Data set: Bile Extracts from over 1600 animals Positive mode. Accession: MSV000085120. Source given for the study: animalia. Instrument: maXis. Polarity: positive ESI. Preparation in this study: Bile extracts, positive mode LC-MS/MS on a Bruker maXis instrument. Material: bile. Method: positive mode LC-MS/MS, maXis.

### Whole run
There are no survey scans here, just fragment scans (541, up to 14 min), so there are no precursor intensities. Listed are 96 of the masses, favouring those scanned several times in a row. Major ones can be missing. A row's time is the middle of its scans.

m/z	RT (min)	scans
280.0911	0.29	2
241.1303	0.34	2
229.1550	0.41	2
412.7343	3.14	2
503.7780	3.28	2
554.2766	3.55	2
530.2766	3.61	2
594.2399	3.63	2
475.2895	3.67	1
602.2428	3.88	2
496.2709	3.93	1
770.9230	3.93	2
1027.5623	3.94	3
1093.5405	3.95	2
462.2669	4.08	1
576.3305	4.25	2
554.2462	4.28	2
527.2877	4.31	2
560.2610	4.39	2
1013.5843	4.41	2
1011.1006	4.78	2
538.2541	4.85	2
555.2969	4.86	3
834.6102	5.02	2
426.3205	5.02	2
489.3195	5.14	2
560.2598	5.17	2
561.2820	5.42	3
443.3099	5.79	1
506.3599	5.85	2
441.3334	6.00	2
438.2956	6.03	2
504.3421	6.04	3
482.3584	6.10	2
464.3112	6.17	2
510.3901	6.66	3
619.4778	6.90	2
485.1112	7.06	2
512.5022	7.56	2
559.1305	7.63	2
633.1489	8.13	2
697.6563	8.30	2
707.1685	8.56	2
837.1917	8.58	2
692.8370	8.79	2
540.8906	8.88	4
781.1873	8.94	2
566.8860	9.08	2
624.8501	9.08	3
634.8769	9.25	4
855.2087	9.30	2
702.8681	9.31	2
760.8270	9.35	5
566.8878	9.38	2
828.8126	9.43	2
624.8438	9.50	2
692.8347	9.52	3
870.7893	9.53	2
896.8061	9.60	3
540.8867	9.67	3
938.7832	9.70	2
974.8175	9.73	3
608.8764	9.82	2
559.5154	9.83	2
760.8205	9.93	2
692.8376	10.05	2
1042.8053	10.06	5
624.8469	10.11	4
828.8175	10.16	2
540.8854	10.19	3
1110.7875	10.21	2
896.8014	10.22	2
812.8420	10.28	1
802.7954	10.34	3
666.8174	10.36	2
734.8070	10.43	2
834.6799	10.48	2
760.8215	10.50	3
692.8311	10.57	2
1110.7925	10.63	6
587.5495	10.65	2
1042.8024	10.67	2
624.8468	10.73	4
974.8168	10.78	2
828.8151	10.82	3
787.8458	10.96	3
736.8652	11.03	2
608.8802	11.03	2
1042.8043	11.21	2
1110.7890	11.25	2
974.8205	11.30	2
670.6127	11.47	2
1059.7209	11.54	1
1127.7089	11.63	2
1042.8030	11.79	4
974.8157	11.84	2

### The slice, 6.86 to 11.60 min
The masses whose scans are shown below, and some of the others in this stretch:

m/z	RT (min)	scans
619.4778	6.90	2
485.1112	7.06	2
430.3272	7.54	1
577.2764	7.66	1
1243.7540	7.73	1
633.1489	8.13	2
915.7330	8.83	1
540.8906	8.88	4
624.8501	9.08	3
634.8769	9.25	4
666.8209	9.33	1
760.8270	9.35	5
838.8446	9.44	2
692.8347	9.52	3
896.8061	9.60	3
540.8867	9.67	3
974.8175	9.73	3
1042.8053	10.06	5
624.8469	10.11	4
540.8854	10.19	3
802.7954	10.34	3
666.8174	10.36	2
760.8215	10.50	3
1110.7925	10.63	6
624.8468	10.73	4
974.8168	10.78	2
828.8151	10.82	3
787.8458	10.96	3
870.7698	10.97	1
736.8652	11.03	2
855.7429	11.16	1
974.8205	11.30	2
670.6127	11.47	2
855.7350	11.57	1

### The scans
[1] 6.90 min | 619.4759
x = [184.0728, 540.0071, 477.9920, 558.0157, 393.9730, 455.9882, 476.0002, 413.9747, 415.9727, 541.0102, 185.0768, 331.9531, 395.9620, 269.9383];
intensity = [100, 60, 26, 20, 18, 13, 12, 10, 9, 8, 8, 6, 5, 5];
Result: SM 28:1;O2, C33H67N2O6P, [M+H]+; sphingomyelin by its class-specific fragments.

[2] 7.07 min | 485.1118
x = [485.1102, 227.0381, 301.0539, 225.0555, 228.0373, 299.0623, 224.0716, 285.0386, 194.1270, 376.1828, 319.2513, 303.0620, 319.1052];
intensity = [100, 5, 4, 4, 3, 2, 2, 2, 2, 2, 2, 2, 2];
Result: The ion is C23H21F3N2NaO3S+. This ion alone may not settle the call. Estimated probability 0.90.

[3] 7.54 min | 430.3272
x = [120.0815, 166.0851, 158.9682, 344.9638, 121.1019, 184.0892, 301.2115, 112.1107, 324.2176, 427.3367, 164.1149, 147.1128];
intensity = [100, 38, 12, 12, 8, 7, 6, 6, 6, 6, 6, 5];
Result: Best ion formula, uncertain: C27H44NO3+. A better scan would help confirm this. Estimated probability 0.63.

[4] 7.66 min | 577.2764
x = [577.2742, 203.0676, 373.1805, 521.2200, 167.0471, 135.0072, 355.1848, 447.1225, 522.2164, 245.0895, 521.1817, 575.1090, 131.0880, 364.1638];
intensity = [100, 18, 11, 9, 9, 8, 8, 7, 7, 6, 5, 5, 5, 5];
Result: The ion is C32H42NaO8+. A better scan would help confirm this.

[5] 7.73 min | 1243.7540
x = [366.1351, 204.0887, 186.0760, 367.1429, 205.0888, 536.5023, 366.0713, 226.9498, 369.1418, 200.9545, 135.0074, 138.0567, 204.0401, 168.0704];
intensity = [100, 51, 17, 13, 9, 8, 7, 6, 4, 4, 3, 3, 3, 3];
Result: Best ion formula, uncertain: C60H111N2O24+. Estimated probability 0.72. Likely class: Sphingolipids. A better scan would help confirm this.

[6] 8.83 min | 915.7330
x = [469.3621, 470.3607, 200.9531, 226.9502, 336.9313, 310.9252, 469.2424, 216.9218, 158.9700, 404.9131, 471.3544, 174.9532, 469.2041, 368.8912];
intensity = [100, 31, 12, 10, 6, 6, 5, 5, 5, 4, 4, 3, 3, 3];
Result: Best ion formula, uncertain: C58H100NaO6+. A better scan would help confirm this.

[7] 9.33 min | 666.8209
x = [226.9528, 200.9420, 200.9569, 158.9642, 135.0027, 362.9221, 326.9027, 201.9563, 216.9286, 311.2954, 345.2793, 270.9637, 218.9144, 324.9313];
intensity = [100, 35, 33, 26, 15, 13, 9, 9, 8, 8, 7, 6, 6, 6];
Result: Likely inorganic or metal-containing ion. Estimated probability 0.80.

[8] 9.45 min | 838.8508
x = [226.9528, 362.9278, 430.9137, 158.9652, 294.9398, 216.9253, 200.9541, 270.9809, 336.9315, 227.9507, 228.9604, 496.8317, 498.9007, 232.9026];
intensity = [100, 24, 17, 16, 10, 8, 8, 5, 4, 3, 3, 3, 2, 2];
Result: Likely salt cluster ion: C12H8O20F6Na11+. Estimated probability 0.89.

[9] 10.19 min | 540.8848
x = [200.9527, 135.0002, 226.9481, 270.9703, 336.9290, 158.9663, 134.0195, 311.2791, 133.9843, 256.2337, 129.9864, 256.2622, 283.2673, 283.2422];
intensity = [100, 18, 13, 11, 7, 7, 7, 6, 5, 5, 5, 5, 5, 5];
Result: Likely inorganic or metal-containing ion. Estimated probability 0.80.

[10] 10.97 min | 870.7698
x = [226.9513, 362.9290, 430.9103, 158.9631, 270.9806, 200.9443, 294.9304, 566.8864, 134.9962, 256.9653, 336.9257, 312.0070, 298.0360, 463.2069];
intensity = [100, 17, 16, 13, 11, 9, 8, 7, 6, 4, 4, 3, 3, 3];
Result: Likely salt cluster ion: C9H16O25P2Na9K2+. Estimated probability 0.59.

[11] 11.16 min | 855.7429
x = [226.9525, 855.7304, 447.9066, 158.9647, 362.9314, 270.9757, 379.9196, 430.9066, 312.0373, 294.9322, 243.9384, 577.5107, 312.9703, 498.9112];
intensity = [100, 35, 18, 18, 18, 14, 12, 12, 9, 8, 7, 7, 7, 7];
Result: Best ion formula, uncertain: C55H99O6+. Some main peaks are unassigned, so the spectrum may be mixed.

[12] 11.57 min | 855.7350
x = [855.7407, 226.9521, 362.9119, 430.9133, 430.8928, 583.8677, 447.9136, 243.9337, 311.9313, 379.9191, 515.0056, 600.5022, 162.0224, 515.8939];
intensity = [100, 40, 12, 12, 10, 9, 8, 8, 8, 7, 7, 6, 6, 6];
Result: Best ion formula, uncertain: C55H99O6+. A better scan would help confirm this.

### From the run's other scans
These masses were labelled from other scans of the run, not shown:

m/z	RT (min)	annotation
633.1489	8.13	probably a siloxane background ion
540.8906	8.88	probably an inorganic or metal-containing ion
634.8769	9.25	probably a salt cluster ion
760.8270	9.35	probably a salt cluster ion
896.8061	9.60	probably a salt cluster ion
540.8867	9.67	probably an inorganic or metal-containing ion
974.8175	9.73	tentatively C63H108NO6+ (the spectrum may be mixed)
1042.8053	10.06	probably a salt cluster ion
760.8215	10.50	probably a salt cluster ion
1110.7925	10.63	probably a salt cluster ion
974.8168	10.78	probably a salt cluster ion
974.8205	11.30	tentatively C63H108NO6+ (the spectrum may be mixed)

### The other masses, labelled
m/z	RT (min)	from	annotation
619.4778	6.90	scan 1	SM 28:1;O2, C33H67N2O6P [M+H]+
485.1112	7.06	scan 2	probably C23H21F3N2NaO3S+
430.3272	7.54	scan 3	tentatively C27H44NO3+
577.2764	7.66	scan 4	probably C32H42NaO8+
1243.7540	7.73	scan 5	tentatively C60H111N2O24+
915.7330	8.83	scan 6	tentatively C58H100NaO6+
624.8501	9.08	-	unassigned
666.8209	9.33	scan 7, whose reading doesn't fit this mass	unassigned
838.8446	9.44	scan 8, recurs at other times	probably a salt cluster ion (perhaps background, or a peak's tail)
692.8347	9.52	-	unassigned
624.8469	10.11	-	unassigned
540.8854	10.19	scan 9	probably an inorganic or metal-containing ion
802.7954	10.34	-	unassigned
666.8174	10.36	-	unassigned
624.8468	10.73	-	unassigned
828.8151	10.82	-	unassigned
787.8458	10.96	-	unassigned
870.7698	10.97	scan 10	probably a salt cluster ion
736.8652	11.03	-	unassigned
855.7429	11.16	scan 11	tentatively C55H99O6+ (the spectrum may be mixed)
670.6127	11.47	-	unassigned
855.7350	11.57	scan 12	tentatively C55H99O6+